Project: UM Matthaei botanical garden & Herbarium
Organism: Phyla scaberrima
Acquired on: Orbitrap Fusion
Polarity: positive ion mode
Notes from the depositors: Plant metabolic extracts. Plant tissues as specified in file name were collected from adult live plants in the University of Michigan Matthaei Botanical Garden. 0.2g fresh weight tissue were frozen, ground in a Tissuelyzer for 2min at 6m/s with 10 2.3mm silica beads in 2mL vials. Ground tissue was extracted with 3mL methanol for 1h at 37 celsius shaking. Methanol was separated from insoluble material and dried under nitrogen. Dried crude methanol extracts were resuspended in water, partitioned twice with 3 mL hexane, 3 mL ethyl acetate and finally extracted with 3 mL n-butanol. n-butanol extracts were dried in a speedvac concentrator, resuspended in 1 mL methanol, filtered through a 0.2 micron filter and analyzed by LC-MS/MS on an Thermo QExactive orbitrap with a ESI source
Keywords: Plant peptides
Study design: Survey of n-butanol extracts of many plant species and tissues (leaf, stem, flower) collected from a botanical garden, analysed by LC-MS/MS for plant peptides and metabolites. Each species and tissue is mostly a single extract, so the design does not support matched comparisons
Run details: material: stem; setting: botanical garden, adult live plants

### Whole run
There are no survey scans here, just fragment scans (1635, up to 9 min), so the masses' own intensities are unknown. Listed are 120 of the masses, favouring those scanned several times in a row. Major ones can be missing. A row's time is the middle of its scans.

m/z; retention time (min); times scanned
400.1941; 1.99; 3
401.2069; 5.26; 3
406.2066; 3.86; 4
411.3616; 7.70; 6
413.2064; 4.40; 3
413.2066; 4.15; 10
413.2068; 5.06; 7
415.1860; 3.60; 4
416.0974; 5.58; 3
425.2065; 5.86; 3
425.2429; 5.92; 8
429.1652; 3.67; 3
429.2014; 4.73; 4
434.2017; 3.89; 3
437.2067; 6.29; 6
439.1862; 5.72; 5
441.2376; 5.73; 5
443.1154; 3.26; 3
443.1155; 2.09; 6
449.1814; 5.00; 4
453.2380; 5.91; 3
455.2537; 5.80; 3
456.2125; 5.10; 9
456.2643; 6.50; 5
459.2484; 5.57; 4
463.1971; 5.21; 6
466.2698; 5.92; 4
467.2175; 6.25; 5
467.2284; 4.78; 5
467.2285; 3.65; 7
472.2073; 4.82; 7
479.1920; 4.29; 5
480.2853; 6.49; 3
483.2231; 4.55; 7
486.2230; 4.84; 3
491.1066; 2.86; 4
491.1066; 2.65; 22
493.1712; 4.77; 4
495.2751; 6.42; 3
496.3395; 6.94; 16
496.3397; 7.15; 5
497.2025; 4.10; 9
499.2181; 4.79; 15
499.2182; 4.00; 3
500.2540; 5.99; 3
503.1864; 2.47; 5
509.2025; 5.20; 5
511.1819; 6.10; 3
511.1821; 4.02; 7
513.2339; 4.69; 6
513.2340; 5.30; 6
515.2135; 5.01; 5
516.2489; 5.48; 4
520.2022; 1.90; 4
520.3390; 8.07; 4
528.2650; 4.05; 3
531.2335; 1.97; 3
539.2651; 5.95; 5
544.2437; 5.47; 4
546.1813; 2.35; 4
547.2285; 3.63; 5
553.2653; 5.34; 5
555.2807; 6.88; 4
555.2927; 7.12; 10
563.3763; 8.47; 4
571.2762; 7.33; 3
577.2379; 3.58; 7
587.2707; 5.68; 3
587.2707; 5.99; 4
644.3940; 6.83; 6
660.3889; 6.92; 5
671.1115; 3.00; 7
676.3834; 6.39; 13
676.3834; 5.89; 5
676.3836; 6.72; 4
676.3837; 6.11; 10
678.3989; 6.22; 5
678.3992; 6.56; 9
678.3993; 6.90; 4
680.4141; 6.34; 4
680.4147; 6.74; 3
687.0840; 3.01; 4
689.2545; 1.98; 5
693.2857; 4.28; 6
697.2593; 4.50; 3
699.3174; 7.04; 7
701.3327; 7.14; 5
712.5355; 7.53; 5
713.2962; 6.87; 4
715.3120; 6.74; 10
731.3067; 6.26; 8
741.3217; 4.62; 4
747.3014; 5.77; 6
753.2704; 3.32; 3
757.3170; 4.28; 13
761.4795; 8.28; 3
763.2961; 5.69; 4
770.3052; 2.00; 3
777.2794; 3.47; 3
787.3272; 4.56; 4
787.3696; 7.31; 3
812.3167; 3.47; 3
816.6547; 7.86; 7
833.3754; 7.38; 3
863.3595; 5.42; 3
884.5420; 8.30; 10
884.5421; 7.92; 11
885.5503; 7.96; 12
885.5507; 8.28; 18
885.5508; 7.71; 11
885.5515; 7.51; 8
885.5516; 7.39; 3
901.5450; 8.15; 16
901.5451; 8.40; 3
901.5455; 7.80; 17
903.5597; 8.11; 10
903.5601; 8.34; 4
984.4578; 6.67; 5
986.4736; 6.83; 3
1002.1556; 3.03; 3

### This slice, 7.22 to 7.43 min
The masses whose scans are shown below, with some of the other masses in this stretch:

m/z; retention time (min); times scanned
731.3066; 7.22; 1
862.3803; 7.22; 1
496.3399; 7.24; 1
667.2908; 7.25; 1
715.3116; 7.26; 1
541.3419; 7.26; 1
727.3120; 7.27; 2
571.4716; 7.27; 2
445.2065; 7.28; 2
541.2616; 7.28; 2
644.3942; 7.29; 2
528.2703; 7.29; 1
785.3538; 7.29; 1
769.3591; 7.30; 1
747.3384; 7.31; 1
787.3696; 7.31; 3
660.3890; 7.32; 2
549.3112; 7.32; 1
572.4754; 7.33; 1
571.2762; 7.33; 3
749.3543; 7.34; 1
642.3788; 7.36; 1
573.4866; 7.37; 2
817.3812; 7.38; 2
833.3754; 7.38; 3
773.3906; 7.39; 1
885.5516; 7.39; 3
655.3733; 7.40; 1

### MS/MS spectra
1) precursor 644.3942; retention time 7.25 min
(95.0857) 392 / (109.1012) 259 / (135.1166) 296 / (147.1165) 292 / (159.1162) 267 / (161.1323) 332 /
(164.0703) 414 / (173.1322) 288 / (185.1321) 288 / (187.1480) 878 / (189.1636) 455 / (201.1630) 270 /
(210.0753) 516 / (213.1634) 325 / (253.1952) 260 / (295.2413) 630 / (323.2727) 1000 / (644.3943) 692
Candidate ion formulas, none certain: C40H54NO6+, score 0.85. Assuming C40H54NO6+: fragment formulas: 323.2727 C24H35+, 295.2413 C22H31+, 253.1952 C19H25+, 213.1634 C16H21+, 210.0753 C10H12NO4+, 201.1630 C15H21+, 189.1636 C14H21+, 187.1480 C14H19+, 185.1321 C14H17+, 173.1322 C13H17+, 164.0703 C9H10NO2+, 161.1323 C12H17+, 159.1162 C12H15+, 147.1165 C11H15+, 135.1166 C10H15+, 109.1012 C8H13+, 95.0857 C7H11+. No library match.

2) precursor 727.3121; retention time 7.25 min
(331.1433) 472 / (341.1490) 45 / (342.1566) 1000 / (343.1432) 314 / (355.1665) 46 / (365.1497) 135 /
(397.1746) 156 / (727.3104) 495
Candidate ion formulas, none certain: C30H51N2O18+, score 0.54. Assuming C30H51N2O18+: assigned product ions: 397.1746 C22H25N2O5+, 365.1497 C21H21N2O4+, 343.1432 C22H19N2O2+, 341.1490 C19H21N2O4+, 331.1433 C21H19N2O2+. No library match.

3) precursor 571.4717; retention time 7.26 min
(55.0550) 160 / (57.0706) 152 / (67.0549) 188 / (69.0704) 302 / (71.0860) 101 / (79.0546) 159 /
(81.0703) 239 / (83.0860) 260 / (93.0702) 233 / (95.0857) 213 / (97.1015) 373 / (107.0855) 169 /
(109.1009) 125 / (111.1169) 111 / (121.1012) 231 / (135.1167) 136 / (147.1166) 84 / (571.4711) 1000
Ion formula probably C37H63O4+.
Fragment ions: 571.4711 = C37H63O4+ (precursor) | 147.1166 = C11H15+ | 135.1167 = C10H15+ | 121.1012 = C9H13+ | 111.1169 = C8H15+ | 109.1009 = C8H13+ | 107.0855 = C8H11+ | 97.1015 = C7H13+ | 95.0857 = C7H11+ | 93.0702 = C7H9+ | 83.0860 = C6H11+ | 81.0703 = C6H9+ | 79.0546 = C6H7+ | 71.0860 = C5H11+ | 69.0704 = C5H9+ | 67.0549 = C5H7+ | 57.0706 = C4H9+ | 55.0550 = C4H7+

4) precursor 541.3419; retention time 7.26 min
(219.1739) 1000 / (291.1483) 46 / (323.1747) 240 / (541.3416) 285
Candidate ion formulas, none certain: C35H45N2O3+, score 0.71. The first would be C35H44N2O3 as [M+H]+. Assuming C35H45N2O3+: peaks explained: 323.1747 C20H23N2O2+, 291.1483 C19H19N2O+, 219.1739 C15H23O+. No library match.

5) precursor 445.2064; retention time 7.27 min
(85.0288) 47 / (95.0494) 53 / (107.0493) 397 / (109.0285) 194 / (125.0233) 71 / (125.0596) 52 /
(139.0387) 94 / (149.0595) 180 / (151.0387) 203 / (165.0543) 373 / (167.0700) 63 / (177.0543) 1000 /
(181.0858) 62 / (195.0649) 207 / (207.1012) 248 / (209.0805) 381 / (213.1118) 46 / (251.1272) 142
Ion formula C21H33O10+; adduct and structure open. (p = 1.00).
Fragment ions: 251.1272 = C14H19O4+ (C7H14O6 lost) | 213.1118 = C11H17O4+ | 209.0805 = C11H13O4+ | 207.1012 = C12H15O3+ | 195.0649 = C10H11O4+ | 181.0858 = C10H13O3+ | 177.0543 = C10H9O3+ | 167.0700 = C9H11O3+ | 165.0543 = C9H9O3+ | 151.0387 = C8H7O3+ | 149.0595 = C9H9O2+ | 139.0387 = C7H7O3+ | 125.0596 = C7H9O2+ | 125.0233 = C6H5O3+ | 109.0285 = C6H5O2+ | 107.0493 = C7H7O+ | 95.0494 = C6H7O+ | 85.0288 = C4H5O2+

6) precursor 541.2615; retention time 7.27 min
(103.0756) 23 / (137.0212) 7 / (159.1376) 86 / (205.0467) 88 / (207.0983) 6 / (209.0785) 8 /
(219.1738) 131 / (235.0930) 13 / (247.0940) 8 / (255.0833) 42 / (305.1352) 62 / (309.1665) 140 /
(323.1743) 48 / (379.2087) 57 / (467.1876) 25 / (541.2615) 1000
Tentatively C=CC1C(OC2OC(CO)C(O)C(O)C2O)OC=C(C(=O)OC)C1CC(OCCCC)OCCCC or a related isomer (C25H42O11, [M+Na]+). (p = 0.63). Class: Prenol lipids.
Fragment ions: 541.2615 = C25H42NaO11+ (precursor) | 467.1876 = C21H32NaO10+ (C4H10O lost) | 379.2087 = C19H32NaO6+ (C6H10O5 lost) | 309.1665 = C15H26NaO5+ | 305.1352 = C15H22NaO5+ | 255.0833 = C10H16NaO6+ | 247.0940 = C12H16NaO4+ | 235.0930 = C11H16NaO4+ | 219.1738 = C15H23O+ | 209.0785 = C9H14NaO4+ | 207.0983 = C10H16NaO3+ | 205.0467 = C9H10NaO4+ | 159.1376 = C9H19O2+ | 137.0212 = C5H6NaO3+ | 103.0756 = C5H11O2+

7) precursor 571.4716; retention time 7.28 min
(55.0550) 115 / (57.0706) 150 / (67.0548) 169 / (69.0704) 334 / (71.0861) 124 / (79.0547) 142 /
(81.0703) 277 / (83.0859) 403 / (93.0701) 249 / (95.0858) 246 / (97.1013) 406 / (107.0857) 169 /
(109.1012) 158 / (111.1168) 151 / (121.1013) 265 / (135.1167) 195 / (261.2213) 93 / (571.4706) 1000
Ion formula probably C37H63O4+.
Fragment ions: 571.4706 = C37H63O4+ (precursor) | 261.2213 = C18H29O+ | 135.1167 = C10H15+ | 121.1013 = C9H13+ | 111.1168 = C8H15+ | 109.1012 = C8H13+ | 107.0857 = C8H11+ | 97.1013 = C7H13+ | 95.0858 = C7H11+ | 93.0701 = C7H9+ | 83.0859 = C6H11+ | 81.0703 = C6H9+ | 79.0547 = C6H7+ | 71.0861 = C5H11+ | 69.0704 = C5H9+ | 67.0548 = C5H7+ | 57.0706 = C4H9+ | 55.0550 = C4H7+

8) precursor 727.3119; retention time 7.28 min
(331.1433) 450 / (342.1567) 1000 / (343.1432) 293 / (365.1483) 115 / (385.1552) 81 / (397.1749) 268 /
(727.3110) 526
Candidate ion formulas, none certain: C30H51N2O18+, score 0.84. Assuming C30H51N2O18+: fragment formulas: 397.1749 C22H25N2O5+, 385.1552 C24H21N2O3+, 365.1483 C21H21N2O4+, 343.1432 C22H19N2O2+, 331.1433 C21H19N2O2+. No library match.

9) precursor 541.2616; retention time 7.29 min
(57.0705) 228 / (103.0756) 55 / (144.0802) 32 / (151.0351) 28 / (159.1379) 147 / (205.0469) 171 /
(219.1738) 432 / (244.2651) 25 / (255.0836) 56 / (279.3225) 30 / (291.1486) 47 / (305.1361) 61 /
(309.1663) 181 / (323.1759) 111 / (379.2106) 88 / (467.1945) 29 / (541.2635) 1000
Tentatively C=CC1C(OC2OC(CO)C(O)C(O)C2O)OC=C(C(=O)OC)C1CC(OCCCC)OCCCC or a related isomer (C25H42O11, [M+Na]+). (p = 0.62). Class: Prenol lipids.
Fragment ions: 541.2635 = C25H42NaO11+ (precursor) | 379.2106 = C21H31O6+ | 309.1663 = C15H26NaO5+ | 305.1361 = C15H22NaO5+ | 255.0836 = C10H16NaO6+ | 219.1738 = C15H23O+ | 205.0469 = C9H10NaO4+ | 159.1379 = C9H19O2+ | 103.0756 = C5H11O2+ | 57.0705 = C4H9+

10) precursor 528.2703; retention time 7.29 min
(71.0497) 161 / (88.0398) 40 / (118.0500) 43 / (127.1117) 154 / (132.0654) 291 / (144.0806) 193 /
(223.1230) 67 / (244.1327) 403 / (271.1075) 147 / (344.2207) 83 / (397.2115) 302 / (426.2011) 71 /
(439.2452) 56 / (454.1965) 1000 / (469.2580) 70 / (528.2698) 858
By mass alone: 144.0806 C10H10N+, 132.0654 C5H10NO3+, 127.1117 C8H15O+. Candidate ion formulas, none certain: C28H38N3O7+, score 0.44. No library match.

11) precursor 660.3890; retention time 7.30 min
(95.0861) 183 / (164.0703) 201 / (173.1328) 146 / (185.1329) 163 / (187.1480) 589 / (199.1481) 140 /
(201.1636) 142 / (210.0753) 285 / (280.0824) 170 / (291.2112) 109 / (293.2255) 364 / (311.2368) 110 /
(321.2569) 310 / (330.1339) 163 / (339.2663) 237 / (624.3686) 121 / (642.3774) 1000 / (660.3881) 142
Ion formula probably C40H54NO7+. (p = 0.65).
Fragment ions: 660.3881 = C40H54NO7+ (precursor) | 642.3774 = C40H52NO6+ (H2O lost) | 624.3686 = C40H50NO5+ (2 H2O lost) | 330.1339 = C18H20NO5+ | 321.2569 = C24H33+ | 311.2368 = C22H31O+ | 293.2255 = C22H29+ | 291.2112 = C22H27+ | 210.0753 = C10H12NO4+ | 201.1636 = C15H21+ | 199.1481 = C15H19+ | 187.1480 = C14H19+ | 185.1329 = C14H17+ | 173.1328 = C13H17+ | 164.0703 = C9H10NO2+ | 95.0861 = C7H11+

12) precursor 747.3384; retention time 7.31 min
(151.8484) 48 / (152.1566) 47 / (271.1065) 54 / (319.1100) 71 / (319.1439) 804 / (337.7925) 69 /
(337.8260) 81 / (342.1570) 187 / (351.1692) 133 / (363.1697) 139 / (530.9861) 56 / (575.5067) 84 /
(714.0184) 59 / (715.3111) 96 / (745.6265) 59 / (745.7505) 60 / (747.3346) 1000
Mass differences fit CH4O to 715.3111. Candidate ion formulas, none certain: C30H55N2O19+, score 0.09. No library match.

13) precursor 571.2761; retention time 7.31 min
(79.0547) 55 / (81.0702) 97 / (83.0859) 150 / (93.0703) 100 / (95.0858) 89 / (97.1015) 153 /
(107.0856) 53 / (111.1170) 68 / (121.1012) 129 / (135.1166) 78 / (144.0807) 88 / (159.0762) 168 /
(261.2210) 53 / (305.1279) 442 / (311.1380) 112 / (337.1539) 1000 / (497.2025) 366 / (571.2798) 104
By mass alone: 159.0762 C6H11N2O3+, 144.0807 C10H10N+, 135.1166 C10H15+, 121.1012 C9H13+, 111.1170 C8H15+, 107.0856 C8H11+, 97.1015 C7H13+, 95.0858 C7H11+, 81.0702 C6H9+. Formula: undetermined. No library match.

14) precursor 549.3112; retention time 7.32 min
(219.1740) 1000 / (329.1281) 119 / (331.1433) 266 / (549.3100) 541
Candidate ion formulas, none certain: C36H41N2O3+, score 0.14. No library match.

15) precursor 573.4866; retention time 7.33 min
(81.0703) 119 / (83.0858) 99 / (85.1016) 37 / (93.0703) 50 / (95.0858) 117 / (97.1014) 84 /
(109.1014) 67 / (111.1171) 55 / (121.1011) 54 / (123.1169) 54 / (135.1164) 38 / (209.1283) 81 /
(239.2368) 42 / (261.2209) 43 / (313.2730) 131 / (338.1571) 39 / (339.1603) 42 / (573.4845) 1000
Ion formula probably C37H65O4+.
Fragment ions: 573.4845 = C37H65O4+ (precursor) | 313.2730 = C19H37O3+ | 261.2209 = C18H29O+ | 239.2368 = C16H31O+ | 135.1164 = C10H15+ | 123.1169 = C9H15+ | 121.1011 = C9H13+ | 111.1171 = C8H15+ | 109.1014 = C8H13+ | 97.1014 = C7H13+ | 95.0858 = C7H11+ | 93.0703 = C7H9+ | 85.1016 = C6H13+ | 83.0858 = C6H11+ | 81.0703 = C6H9+

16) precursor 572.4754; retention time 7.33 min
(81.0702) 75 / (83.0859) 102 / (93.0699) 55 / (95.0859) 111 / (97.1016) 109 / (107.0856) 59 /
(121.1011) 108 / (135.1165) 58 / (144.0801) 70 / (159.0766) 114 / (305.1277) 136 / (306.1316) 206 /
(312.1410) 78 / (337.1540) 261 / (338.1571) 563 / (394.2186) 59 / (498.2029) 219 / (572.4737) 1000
By mass alone: 159.0766 C6H11N2O3+, 144.0801 C10H10N+, 135.1165 C10H15+, 121.1011 C9H13+, 107.0856 C8H11+, 93.0699 C7H9+, 81.0702 C6H9+. Formula: undetermined. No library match.

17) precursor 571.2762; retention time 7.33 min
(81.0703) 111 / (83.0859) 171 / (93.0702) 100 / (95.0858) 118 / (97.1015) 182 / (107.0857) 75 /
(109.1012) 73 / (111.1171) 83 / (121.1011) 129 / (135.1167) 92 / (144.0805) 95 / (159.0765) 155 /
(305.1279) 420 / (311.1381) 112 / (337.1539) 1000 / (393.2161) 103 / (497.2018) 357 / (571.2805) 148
By mass alone: 159.0765 C6H11N2O3+, 144.0805 C10H10N+, 135.1167 C10H15+, 121.1011 C9H13+, 111.1171 C8H15+, 109.1012 C8H13+, 107.0857 C8H11+, 97.1015 C7H13+, 95.0858 C7H11+, 93.0702 C7H9+. Formula: undetermined. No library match.

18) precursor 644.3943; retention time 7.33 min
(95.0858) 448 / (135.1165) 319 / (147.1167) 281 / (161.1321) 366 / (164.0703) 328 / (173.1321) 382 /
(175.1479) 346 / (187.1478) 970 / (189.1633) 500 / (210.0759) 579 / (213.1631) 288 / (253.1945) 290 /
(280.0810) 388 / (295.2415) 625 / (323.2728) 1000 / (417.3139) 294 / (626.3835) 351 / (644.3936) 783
Mass differences fit H2O to 626.3835. Candidate ion formulas, none certain: C40H54NO6+, score 0.86. Assuming C40H54NO6+: fragment formulas: 626.3835 C40H52NO5+, 417.3139 C30H41O+, 323.2728 C24H35+, 295.2415 C22H31+, 280.0810 C13H14NO6+, 253.1945 C19H25+, 213.1631 C16H21+, 210.0759 C10H12NO4+, 189.1633 C14H21+, 187.1478 C14H19+, 175.1479 C13H19+, 173.1321 C13H17+, 164.0703 C9H10NO2+, 161.1321 C12H17+, 147.1167 C11H15+, 135.1165 C10H15+, 95.0858 C7H11+. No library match.

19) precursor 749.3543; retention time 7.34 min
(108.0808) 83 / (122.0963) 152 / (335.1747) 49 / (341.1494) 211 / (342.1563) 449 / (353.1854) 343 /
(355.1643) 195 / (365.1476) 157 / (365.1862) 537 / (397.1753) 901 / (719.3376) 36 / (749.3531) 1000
By mass alone: 122.0963 C8H12N+, 108.0808 C7H10N+. Formula: undetermined. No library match.

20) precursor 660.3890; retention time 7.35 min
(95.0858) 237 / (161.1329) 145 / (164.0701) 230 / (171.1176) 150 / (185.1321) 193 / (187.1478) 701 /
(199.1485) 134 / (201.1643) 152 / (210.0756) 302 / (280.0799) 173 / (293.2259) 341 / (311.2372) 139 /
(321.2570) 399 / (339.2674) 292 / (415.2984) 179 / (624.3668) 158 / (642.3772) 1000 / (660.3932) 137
Ion formula probably C40H54NO7+. (p = 0.65).
Fragment ions: 660.3932 = C40H54NO7+ (precursor) | 642.3772 = C40H52NO6+ (H2O lost) | 624.3668 = C40H50NO5+ (2 H2O lost) | 415.2984 = C30H39O+ | 339.2674 = C24H35O+ | 321.2570 = C24H33+ | 311.2372 = C22H31O+ | 293.2259 = C22H29+ | 210.0756 = C10H12NO4+ | 201.1643 = C15H21+ | 199.1485 = C15H19+ | 187.1478 = C14H19+ | 185.1321 = C14H17+ | 171.1176 = C13H15+ | 164.0701 = C9H10NO2+ | 161.1329 = C12H17+ | 95.0858 = C7H11+

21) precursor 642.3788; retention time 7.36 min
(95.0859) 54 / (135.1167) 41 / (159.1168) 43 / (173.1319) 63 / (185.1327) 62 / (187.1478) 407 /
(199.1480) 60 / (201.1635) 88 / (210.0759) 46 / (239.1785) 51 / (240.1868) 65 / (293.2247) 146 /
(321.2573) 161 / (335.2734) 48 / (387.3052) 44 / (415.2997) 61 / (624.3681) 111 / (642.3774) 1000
Mass differences fit H2O to 624.3681. By mass alone: 173.1319 C13H17+, 159.1168 C12H15+, 135.1167 C10H15+, 95.0859 C7H11+. Formula: undetermined. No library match.

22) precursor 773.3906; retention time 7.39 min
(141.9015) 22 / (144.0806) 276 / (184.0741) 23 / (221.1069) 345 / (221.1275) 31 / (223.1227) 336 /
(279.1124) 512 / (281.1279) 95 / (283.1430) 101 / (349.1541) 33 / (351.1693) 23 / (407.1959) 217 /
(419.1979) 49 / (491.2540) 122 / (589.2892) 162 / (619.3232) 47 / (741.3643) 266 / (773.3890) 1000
Mass differences fit CH4O to 741.3643. By mass alone: 144.0806 C10H10N+. Formula: undetermined. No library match.

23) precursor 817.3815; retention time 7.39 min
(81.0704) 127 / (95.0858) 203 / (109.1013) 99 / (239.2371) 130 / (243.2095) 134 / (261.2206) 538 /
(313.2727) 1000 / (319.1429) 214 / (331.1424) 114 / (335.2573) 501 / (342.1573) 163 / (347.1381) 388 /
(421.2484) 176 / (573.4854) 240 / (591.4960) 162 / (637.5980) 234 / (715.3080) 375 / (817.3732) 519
By mass alone: 109.1013 C8H13+, 95.0858 C7H11+. Formula: undetermined. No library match.

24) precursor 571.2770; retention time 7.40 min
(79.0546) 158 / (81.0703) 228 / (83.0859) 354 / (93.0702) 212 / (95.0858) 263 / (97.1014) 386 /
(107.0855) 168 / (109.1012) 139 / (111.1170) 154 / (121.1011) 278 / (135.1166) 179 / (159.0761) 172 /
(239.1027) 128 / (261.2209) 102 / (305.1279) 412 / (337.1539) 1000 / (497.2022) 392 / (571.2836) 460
By mass alone: 159.0761 C6H11N2O3+, 135.1166 C10H15+, 121.1011 C9H13+, 111.1170 C8H15+, 109.1012 C8H13+, 107.0855 C8H11+, 97.1014 C7H13+, 95.0858 C7H11+, 93.0702 C7H9+. Formula: undetermined. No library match.

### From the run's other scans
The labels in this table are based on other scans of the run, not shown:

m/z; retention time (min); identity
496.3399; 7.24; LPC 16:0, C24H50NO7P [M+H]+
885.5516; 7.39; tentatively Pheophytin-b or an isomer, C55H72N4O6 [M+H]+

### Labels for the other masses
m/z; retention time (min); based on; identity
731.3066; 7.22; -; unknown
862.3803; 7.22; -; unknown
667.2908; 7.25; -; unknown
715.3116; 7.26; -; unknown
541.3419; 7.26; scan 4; unknown
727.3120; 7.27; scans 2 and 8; unknown
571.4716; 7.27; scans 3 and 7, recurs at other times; tentatively C37H63O4+ (perhaps background, or a peak's tail)
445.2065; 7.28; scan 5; C21H33O10+
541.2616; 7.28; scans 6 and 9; tentatively C=CC1C(OC2OC(CO)C(O)C(O)C2O)OC=C(C(=O)OC)C1CC(OCCCC)OCCCC or an isomer, C25H42O11 [M+Na]+
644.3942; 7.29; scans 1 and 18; unknown
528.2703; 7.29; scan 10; unknown
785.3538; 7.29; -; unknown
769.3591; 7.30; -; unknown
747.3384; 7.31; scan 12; unknown
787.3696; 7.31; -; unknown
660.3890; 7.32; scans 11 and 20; tentatively C40H54NO7+
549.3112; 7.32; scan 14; unknown
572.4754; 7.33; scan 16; unknown
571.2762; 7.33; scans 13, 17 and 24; unknown
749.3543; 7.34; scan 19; unknown
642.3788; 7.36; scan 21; unknown
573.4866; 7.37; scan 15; tentatively C37H65O4+
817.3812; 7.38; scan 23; unknown
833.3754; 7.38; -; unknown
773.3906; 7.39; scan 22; unknown
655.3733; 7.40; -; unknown